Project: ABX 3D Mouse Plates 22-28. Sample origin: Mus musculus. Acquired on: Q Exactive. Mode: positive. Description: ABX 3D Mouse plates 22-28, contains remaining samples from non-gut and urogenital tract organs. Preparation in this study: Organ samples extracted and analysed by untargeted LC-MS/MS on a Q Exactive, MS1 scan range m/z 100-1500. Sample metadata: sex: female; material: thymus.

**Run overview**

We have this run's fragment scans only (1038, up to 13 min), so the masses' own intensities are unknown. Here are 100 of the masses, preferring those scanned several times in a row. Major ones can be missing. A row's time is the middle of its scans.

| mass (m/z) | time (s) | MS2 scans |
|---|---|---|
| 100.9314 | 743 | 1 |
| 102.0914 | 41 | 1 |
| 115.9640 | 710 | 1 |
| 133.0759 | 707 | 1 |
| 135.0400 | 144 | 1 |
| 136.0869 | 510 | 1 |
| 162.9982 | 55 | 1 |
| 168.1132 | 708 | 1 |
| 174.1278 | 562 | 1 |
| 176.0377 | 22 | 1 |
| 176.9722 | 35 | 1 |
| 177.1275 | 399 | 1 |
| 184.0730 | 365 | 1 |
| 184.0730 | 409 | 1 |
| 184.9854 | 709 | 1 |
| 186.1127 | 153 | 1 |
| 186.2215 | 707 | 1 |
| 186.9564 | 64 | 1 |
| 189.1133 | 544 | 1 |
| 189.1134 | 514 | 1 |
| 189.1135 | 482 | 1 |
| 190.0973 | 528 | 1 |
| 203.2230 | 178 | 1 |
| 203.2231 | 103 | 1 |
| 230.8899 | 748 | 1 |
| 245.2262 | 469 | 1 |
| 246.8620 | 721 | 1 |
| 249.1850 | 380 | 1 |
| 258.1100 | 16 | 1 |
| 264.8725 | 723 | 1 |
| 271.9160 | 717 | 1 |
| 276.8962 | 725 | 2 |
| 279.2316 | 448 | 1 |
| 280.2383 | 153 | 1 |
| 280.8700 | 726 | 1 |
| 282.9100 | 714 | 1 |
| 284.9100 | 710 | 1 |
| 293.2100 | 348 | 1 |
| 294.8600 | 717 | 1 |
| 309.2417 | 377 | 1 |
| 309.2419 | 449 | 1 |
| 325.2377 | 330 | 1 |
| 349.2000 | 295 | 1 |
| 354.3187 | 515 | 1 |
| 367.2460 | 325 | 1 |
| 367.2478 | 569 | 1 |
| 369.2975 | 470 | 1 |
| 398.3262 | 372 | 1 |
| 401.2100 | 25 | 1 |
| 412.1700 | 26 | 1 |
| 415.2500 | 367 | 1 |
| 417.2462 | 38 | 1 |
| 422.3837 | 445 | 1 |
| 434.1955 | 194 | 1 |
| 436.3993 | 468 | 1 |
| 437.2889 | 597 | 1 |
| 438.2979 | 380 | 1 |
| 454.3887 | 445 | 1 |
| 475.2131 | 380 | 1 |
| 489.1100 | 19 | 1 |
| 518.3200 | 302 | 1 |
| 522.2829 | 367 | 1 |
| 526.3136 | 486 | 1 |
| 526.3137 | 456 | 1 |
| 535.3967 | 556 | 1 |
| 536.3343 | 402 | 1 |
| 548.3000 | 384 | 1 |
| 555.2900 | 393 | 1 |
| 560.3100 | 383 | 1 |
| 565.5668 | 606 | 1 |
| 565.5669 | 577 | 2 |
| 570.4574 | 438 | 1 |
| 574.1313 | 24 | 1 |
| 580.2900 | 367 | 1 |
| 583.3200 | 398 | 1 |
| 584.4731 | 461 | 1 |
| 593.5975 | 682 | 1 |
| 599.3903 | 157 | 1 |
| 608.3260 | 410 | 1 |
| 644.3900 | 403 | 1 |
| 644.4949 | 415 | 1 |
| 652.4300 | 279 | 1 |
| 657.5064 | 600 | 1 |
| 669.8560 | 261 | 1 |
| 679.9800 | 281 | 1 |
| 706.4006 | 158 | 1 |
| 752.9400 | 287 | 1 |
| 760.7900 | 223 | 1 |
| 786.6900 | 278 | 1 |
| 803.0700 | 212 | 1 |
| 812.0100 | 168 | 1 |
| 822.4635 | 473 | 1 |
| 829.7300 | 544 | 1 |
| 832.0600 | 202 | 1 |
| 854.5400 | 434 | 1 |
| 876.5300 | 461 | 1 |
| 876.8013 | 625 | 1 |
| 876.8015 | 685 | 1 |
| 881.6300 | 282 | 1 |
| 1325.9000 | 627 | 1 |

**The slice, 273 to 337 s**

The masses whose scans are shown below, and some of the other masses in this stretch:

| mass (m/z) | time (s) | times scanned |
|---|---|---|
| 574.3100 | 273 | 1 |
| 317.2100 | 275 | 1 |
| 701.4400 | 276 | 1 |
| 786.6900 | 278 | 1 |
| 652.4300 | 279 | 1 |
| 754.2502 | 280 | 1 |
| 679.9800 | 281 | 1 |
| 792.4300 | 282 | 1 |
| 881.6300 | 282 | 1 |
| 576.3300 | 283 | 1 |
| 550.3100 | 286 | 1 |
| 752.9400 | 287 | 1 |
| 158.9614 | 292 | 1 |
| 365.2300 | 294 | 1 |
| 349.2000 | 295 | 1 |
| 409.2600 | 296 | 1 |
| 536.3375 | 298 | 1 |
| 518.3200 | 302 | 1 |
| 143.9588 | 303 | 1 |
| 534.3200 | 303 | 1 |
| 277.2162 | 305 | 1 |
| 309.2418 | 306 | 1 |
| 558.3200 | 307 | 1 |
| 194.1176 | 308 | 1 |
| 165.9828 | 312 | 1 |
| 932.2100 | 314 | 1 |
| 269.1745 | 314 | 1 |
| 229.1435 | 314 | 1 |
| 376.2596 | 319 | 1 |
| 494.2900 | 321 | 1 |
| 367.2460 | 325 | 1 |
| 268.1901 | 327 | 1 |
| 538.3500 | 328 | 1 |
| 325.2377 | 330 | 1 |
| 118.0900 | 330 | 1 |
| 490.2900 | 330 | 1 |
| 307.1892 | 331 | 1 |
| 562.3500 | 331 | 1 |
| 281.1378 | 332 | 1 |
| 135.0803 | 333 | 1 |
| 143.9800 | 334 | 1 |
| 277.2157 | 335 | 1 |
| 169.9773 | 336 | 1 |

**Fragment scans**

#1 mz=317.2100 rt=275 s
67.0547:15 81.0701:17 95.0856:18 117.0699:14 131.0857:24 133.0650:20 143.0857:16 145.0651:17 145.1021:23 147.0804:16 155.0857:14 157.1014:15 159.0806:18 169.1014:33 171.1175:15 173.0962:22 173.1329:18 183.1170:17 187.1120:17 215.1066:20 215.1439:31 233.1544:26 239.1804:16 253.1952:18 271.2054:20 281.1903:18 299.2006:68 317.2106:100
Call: Composition C20H29O3+; not identified further. Confidence 1.00.
Peak formulas, by exact mass:
67.0547 C5H7+
81.0701 C6H9+
95.0856 C7H11+
117.0699 C9H9+
131.0857 C10H11+
133.0650 C9H9O+
143.0857 C11H11+
145.0651 C10H9O+
145.1021 C11H13+
147.0804 C10H11O+
155.0857 C12H11+
157.1014 C12H13+
159.0806 C11H11O+
169.1014 C13H13+
171.1175 C13H15+
173.0962 C12H13O+
173.1329 C13H17+
183.1170 C14H15+
187.1120 C13H15O+
215.1066 C14H15O2+
215.1439 C15H19O+
233.1544 C15H21O2+ (loss of C5H8O)
239.1804 C18H23+ (loss of C2H6O3)
253.1952 C19H25+ (loss of CH2O2 + H2O)
271.2054 C19H27O+ (loss of CH2O2)
281.1903 C20H25O+ (loss of 2 H2O)
299.2006 C20H27O2+ (loss of H2O)
317.2106 C20H29O3+ precursor

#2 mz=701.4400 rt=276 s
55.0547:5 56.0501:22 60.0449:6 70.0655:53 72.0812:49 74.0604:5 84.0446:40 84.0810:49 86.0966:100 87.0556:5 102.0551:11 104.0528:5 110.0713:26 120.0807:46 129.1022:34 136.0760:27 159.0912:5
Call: Small ions: 159.0912 C10H11N2+, 136.0760 C8H10NO+, 129.1022 C6H13N2O+, 120.0807 C8H10N+, 110.0713 C5H8N3+, 102.0551 C4H8NO2+, 86.0966 C5H12N+, 84.0810 C5H10N+, 84.0446 C4H6NO+, 72.0812 C4H10N+, 70.0655 C4H8N+, 60.0449 C2H6NO+, 56.0501 C3H6N+, 55.0547 C4H7+. Often a marker: 136.0760 (tyrosine immonium), 120.0807 (phenylalanine immonium), 110.0713 (histidine immonium); isomers are possible. No confident formula. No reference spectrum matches.

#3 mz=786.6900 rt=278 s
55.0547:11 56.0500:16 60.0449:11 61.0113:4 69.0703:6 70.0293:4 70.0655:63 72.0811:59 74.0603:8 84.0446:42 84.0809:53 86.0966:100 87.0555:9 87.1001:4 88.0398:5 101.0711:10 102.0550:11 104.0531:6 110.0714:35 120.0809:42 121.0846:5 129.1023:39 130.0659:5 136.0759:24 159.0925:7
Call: Small ions: 136.0759 C8H10NO+, 130.0659 C9H8N+, 129.1023 C6H13N2O+, 120.0809 C8H10N+, 110.0714 C5H8N3+, 102.0550 C4H8NO2+, 101.0711 C4H9N2O+, 88.0398 C3H6NO2+, 87.0555 C3H7N2O+, 86.0966 C5H12N+, 84.0809 C5H10N+, 84.0446 C4H6NO+, 74.0603 C3H8NO+, 72.0811 C4H10N+, 70.0655 C4H8N+, 69.0703 C5H9+, 60.0449 C2H6NO+, 56.0500 C3H6N+, 55.0547 C4H7+. Often a marker: 136.0759 (tyrosine immonium), 120.0809 (phenylalanine immonium), 110.0714 (histidine immonium); isomers are possible. No confident formula. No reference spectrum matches.

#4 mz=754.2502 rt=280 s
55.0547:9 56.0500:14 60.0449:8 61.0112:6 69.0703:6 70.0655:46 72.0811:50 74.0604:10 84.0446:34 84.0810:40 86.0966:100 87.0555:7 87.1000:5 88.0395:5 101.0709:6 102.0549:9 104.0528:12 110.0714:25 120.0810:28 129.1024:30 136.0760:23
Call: Small ions: 136.0760 C8H10NO+, 129.1024 C6H13N2O+, 120.0810 C8H10N+, 110.0714 C5H8N3+, 102.0549 C4H8NO2+, 101.0709 C4H9N2O+, 88.0395 C3H6NO2+, 87.0555 C3H7N2O+, 86.0966 C5H12N+, 84.0810 C5H10N+, 84.0446 C4H6NO+, 74.0604 C3H8NO+, 72.0811 C4H10N+, 70.0655 C4H8N+, 69.0703 C5H9+, 60.0449 C2H6NO+, 56.0500 C3H6N+, 55.0547 C4H7+. Often a marker: 136.0760 (tyrosine immonium), 120.0810 (phenylalanine immonium), 110.0714 (histidine immonium); isomers are possible. No confident formula. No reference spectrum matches.

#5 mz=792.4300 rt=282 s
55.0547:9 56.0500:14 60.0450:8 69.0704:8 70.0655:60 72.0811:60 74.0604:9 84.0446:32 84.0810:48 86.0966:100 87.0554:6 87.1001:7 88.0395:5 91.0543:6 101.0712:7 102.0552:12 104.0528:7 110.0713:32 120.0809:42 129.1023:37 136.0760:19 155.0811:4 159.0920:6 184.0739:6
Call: Small ions: 159.0920 C10H11N2+, 136.0760 C8H10NO+, 129.1023 C6H13N2O+, 120.0809 C8H10N+, 110.0713 C5H8N3+, 102.0552 C4H8NO2+, 101.0712 C4H9N2O+, 91.0543 C7H7+, 88.0395 C3H6NO2+, 87.0554 C3H7N2O+, 86.0966 C5H12N+, 84.0810 C5H10N+, 84.0446 C4H6NO+, 74.0604 C3H8NO+, 72.0811 C4H10N+, 70.0655 C4H8N+, 69.0704 C5H9+, 60.0450 C2H6NO+, 56.0500 C3H6N+, 55.0547 C4H7+. Often a marker: 136.0760 (tyrosine immonium), 120.0809 (phenylalanine immonium), 110.0713 (histidine immonium); isomers are possible. No confident formula. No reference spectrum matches.

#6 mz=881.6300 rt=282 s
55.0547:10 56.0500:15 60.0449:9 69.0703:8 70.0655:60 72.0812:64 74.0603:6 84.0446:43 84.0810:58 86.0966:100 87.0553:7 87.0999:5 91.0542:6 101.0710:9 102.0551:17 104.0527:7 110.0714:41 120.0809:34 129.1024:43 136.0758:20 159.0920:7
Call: Small ions: 159.0920 C10H11N2+, 136.0758 C8H10NO+, 129.1024 C6H13N2O+, 120.0809 C8H10N+, 110.0714 C5H8N3+, 102.0551 C4H8NO2+, 101.0710 C4H9N2O+, 91.0542 C7H7+, 87.0553 C3H7N2O+, 86.0966 C5H12N+, 84.0810 C5H10N+, 84.0446 C4H6NO+, 74.0603 C3H8NO+, 72.0812 C4H10N+, 70.0655 C4H8N+, 69.0703 C5H9+, 60.0449 C2H6NO+, 56.0500 C3H6N+, 55.0547 C4H7+. Often a marker: 136.0758 (tyrosine immonium), 120.0809 (phenylalanine immonium), 110.0714 (histidine immonium); isomers are possible. No confident formula. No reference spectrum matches.

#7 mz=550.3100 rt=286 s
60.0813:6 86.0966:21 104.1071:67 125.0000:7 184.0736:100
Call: Composition C26H49NO9P+; not identified further. Confidence 0.93. Likely class: Glycerophospholipids.
Peak formulas, by exact mass:
60.0813 C3H10N+
86.0966 C5H12N+
104.1071 C5H14NO+
125.0000 C2H6O4P+
184.0736 C5H15NO4P+

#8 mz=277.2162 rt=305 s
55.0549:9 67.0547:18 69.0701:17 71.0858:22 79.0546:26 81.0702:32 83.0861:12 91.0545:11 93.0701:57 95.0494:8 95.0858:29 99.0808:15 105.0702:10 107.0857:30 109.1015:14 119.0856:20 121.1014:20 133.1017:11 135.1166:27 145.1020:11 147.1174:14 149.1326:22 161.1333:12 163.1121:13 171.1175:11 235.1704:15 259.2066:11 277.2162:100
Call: Composition C18H29O2+; not identified further. Confidence 1.00.
Peak formulas, by exact mass:
55.0549 C4H7+
67.0547 C5H7+
69.0701 C5H9+
71.0858 C5H11+
79.0546 C6H7+
81.0702 C6H9+
83.0861 C6H11+
91.0545 C7H7+
93.0701 C7H9+
95.0494 C6H7O+
95.0858 C7H11+
99.0808 C6H11O+
105.0702 C8H9+
107.0857 C8H11+
109.1015 C8H13+
119.0856 C9H11+
121.1014 C9H13+
133.1017 C10H13+
135.1166 C10H15+
145.1020 C11H13+
147.1174 C11H15+
149.1326 C11H17+
161.1333 C12H17+
163.1121 C11H15O+
235.1704 C15H23O2+ (loss of C3H6)
259.2066 C18H27O+ (loss of H2O)
277.2162 C18H29O2+ precursor

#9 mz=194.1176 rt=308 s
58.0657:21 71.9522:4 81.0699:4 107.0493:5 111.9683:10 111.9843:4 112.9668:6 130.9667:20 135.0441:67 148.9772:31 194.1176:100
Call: Composition C11H16NO2+; not identified further. Confidence 1.00.
Peak formulas, by exact mass:
58.0657 C3H8N+
81.0699 C6H9+
107.0493 C7H7O+ (loss of C4H9NO)
135.0441 C8H7O2+ (loss of C3H9N)
194.1176 C11H16NO2+ precursor
Structure candidates for C11H16NO2 [M]+, most likely first:
(4-carboxyphenyl)methyl-trimethylazanium, C[N+](C)(C)Cc1ccc(C(=O)O)cc1 (38%)
something else (62%)

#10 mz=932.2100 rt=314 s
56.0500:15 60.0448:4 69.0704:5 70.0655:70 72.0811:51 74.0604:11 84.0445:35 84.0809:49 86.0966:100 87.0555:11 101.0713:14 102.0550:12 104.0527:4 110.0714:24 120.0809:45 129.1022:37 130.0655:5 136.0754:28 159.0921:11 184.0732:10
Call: Small ions: 159.0921 C10H11N2+, 129.1022 C6H13N2O+, 120.0809 C8H10N+, 110.0714 C5H8N3+, 102.0550 C4H8NO2+, 101.0713 C4H9N2O+, 87.0555 C3H7N2O+, 86.0966 C5H12N+, 84.0809 C5H10N+, 84.0445 C4H6NO+, 74.0604 C3H8NO+, 72.0811 C4H10N+, 70.0655 C4H8N+, 69.0704 C5H9+, 56.0500 C3H6N+. Often a marker: 120.0809 (phenylalanine immonium), 110.0714 (histidine immonium), 84.0809 (lysine or pipecolate immonium); isomers are possible. No confident formula. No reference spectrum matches.

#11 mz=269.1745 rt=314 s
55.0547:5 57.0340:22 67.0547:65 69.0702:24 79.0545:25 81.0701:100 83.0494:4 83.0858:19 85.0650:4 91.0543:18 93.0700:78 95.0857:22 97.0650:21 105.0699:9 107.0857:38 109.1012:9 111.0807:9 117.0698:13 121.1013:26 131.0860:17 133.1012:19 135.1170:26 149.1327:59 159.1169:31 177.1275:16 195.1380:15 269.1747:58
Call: Composition C15H25O4+; not identified further. Confidence 1.00.
Peak formulas, by exact mass:
55.0547 C4H7+
57.0340 C3H5O+
67.0547 C5H7+
69.0702 C5H9+
79.0545 C6H7+
81.0701 C6H9+
83.0494 C5H7O+
83.0858 C6H11+
85.0650 C5H9O+
91.0543 C7H7+
93.0700 C7H9+
95.0857 C7H11+
97.0650 C6H9O+
105.0699 C8H9+
107.0857 C8H11+
109.1012 C8H13+
111.0807 C7H11O+
117.0698 C9H9+
121.1013 C9H13+
131.0860 C10H11+
133.1012 C10H13+
135.1170 C10H15+
149.1327 C11H17+
159.1169 C12H15+
177.1275 C12H17O+ (loss of C3H8O3)
195.1380 C12H19O2+ (loss of C3H6O2)
269.1747 C15H25O4+ precursor

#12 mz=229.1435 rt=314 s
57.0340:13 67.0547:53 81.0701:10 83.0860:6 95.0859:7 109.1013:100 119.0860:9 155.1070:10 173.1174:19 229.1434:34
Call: Ion C12H21O4+, likely [M+H]+ of C12H20O4; structure open. Confidence 0.96.
Peak formulas, by exact mass:
57.0340 C3H5O+
67.0547 C5H7+
81.0701 C6H9+
83.0860 C6H11+
95.0859 C7H11+
109.1013 C8H13+
119.0860 C9H11+
155.1070 C9H15O2+ (loss of C3H6O2)
173.1174 C9H17O3+ (loss of C3H4O)
229.1434 C12H21O4+ precursor

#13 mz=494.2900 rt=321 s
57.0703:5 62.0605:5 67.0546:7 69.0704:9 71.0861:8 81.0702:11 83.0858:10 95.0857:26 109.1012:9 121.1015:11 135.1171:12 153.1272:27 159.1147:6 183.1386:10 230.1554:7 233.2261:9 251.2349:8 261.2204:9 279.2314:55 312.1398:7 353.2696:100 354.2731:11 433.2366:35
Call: Composition C23H45NO8P+; not identified further. Confidence 0.99. Likely class: Glycerophospholipids.
Peak formulas, by exact mass:
57.0703 C4H9+
62.0605 C2H8NO+
67.0546 C5H7+
69.0704 C5H9+
71.0861 C5H11+
81.0702 C6H9+
83.0858 C6H11+
95.0857 C7H11+
109.1012 C8H13+
121.1015 C9H13+
135.1171 C10H15+
153.1272 C10H17O+
183.1386 C11H19O2+
233.2261 C17H29+
261.2204 C18H29O+
279.2314 C18H31O2+
353.2696 C21H37O4+
433.2366 C21H38O7P+ (loss of C2H7NO)

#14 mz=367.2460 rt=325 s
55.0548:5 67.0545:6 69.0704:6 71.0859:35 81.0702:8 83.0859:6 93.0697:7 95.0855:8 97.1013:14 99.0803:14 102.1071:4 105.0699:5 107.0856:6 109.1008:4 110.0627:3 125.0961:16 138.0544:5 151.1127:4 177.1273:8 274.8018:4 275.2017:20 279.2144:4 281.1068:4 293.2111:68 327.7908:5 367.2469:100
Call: Composition C21H35O5+; not identified further. Confidence 0.96.
Peak formulas, by exact mass:
55.0548 C4H7+
67.0545 C5H7+
69.0704 C5H9+
71.0859 C5H11+
81.0702 C6H9+
83.0859 C6H11+
93.0697 C7H9+
95.0855 C7H11+
97.1013 C7H13+
99.0803 C6H11O+
105.0699 C8H9+
107.0856 C8H11+
109.1008 C8H13+
125.0961 C8H13O+
151.1127 C10H15O+
177.1273 C12H17O+
275.2017 C18H27O2+ (loss of C3H8O3)
293.2111 C18H29O3+ (loss of C3H6O2)
367.2469 C21H35O5+ precursor

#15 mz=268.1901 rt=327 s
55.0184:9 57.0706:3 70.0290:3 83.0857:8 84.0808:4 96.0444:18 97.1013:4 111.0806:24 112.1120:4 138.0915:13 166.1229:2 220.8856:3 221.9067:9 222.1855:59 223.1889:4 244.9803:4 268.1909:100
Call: Ion C15H26NO3+, likely [M+H]+ of C15H25NO3; structure open. Confidence 0.83.
Peak formulas, by exact mass:
55.0184 C3H3O+
57.0706 C4H9+
70.0290 C3H4NO+
83.0857 C6H11+
84.0808 C5H10N+
96.0444 C5H6NO+
97.1013 C7H13+
111.0806 C7H11O+
112.1120 C7H14N+
138.0915 C8H12NO+
166.1229 C10H16NO+
222.1855 C14H24NO+ (loss of CH2O2)
268.1909 C15H26NO3+ precursor

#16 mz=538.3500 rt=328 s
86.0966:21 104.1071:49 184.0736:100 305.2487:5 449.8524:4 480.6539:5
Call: Lipid LPC 18:1;O (C26H52NO8P, [M+H]+); chains and positions are not fixed. Confidence 0.90.
Peak formulas, by exact mass:
86.0966 C5H12N+
104.1071 C5H14NO+
184.0736 C5H15NO4P+

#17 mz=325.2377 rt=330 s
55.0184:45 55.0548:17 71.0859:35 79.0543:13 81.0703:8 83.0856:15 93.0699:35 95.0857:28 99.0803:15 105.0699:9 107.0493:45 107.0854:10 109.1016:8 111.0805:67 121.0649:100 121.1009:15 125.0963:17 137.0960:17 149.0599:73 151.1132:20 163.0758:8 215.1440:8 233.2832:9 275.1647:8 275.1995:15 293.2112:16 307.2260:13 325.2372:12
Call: Best ion formula, uncertain: C19H33O4+. Confidence 0.72.
Peak formulas, by exact mass:
55.0184 C3H3O+
55.0548 C4H7+
71.0859 C5H11+
79.0543 C6H7+
81.0703 C6H9+
83.0856 C6H11+
93.0699 C7H9+
95.0857 C7H11+
99.0803 C6H11O+
105.0699 C8H9+
107.0493 C7H7O+
107.0854 C8H11+
109.1016 C8H13+
111.0805 C7H11O+
121.0649 C8H9O+
121.1009 C9H13+
125.0963 C8H13O+
137.0960 C9H13O+
149.0599 C9H9O2+
163.0758 C10H11O2+
275.1995 C18H27O2+
293.2112 C18H29O3+ (loss of CH4O)
307.2260 C19H31O3+ (loss of H2O)
325.2372 C19H33O4+ precursor

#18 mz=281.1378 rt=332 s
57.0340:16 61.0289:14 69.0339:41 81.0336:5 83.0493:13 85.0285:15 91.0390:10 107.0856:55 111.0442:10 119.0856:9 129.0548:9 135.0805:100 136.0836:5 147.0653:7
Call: Composition C15H21O5+; not identified further. Confidence 1.00.
Peak formulas, by exact mass:
57.0340 C3H5O+
61.0289 C2H5O2+
69.0339 C4H5O+
81.0336 C5H5O+
83.0493 C5H7O+
85.0285 C4H5O2+
91.0390 C3H7O3+
107.0856 C8H11+
111.0442 C6H7O2+
119.0856 C9H11+
129.0548 C6H9O3+
135.0805 C9H11O+
147.0653 C6H11O4+
Structure candidates for C15H22O6 [M+H-H2O]+, most likely first:
Cc1ccc(C2OC(CO)C(O)C(C(O)CO)O2)cc1C (27%)
Cc1ccc(C2OCC(O)C(C(O)C(O)CO)O2)cc1C (9%)
Cc1ccc(C2OCC(O)C(C(O)C(O)CO)O2)c(C)c1 (7%)
something else (57%)

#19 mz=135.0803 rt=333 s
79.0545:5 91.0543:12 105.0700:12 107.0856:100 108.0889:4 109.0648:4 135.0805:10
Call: Composition C9H11O+; not identified further. Confidence 1.00.
Peak formulas, by exact mass:
79.0545 C6H7+ (loss of C3H4O)
91.0543 C7H7+ (loss of C2H4O)
105.0700 C8H9+ (loss of CH2O)
107.0856 C8H11+ (loss of CO)
109.0648 C7H9O+ (loss of C2H2)
135.0805 C9H11O+ precursor

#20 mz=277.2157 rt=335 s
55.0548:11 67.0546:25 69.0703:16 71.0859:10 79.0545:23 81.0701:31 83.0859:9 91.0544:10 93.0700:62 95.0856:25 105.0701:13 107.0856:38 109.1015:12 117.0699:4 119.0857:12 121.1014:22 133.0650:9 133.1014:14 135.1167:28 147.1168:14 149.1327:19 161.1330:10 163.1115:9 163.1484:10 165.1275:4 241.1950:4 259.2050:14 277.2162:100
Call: Composition C18H29O2+; not identified further. Confidence 1.00.
Peak formulas, by exact mass:
55.0548 C4H7+
67.0546 C5H7+
69.0703 C5H9+
71.0859 C5H11+
79.0545 C6H7+
81.0701 C6H9+
83.0859 C6H11+
91.0544 C7H7+
93.0700 C7H9+
95.0856 C7H11+
105.0701 C8H9+
107.0856 C8H11+
109.1015 C8H13+
117.0699 C9H9+
119.0857 C9H11+
121.1014 C9H13+
133.0650 C9H9O+
133.1014 C10H13+
135.1167 C10H15+
147.1168 C11H15+
149.1327 C11H17+
161.1330 C12H17+
163.1115 C11H15O+
163.1484 C12H19+
165.1275 C11H17O+
241.1950 C18H25+ (loss of 2 H2O)
259.2050 C18H27O+ (loss of H2O)
277.2162 C18H29O2+ precursor

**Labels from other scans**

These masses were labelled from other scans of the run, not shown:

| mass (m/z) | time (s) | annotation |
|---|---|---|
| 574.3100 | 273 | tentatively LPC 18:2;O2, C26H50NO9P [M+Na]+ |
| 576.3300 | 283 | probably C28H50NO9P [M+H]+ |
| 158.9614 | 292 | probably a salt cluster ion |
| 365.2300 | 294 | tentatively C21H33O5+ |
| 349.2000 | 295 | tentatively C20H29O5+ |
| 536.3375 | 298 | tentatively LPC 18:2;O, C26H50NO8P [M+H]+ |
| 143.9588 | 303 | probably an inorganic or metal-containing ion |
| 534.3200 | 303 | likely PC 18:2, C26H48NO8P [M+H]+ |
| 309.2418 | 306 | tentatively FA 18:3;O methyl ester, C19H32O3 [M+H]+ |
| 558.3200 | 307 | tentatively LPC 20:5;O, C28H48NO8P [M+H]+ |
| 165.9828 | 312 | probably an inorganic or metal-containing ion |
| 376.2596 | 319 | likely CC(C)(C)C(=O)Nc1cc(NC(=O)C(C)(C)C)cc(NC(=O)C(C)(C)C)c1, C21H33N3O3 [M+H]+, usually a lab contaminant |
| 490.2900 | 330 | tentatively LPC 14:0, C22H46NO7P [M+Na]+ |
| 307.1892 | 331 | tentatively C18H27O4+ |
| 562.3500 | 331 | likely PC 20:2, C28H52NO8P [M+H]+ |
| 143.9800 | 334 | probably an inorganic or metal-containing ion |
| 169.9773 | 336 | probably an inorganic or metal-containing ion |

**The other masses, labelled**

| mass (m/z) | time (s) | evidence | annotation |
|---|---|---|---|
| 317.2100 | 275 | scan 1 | C20H29O3+ |
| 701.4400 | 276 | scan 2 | unknown |
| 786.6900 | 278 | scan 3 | unknown |
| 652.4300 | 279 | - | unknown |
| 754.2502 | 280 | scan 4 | unknown |
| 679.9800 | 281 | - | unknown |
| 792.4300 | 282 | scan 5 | unknown |
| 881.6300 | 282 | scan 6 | unknown |
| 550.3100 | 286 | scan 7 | C26H49NO9P+ |
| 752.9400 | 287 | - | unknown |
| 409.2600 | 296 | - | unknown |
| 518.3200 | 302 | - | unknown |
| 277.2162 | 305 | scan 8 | C18H29O2+ |
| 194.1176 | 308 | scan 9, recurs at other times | C11H16NO2+ (perhaps background, or a peak's tail) |
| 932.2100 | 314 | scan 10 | unknown |
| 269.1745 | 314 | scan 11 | C15H25O4+ |
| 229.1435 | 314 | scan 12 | probably C12H20O4 [M+H]+ |
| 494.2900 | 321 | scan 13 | C23H45NO8P+ |
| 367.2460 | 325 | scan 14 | C21H35O5+ |
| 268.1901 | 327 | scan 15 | probably C15H25NO3 [M+H]+ |
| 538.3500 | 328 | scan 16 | LPC 18:1;O, C26H52NO8P [M+H]+ |
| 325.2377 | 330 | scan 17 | tentatively C19H33O4+ |
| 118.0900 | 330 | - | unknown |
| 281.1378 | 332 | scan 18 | C15H21O5+ |
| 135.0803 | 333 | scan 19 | C9H11O+ |
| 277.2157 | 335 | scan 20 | C18H29O2+ |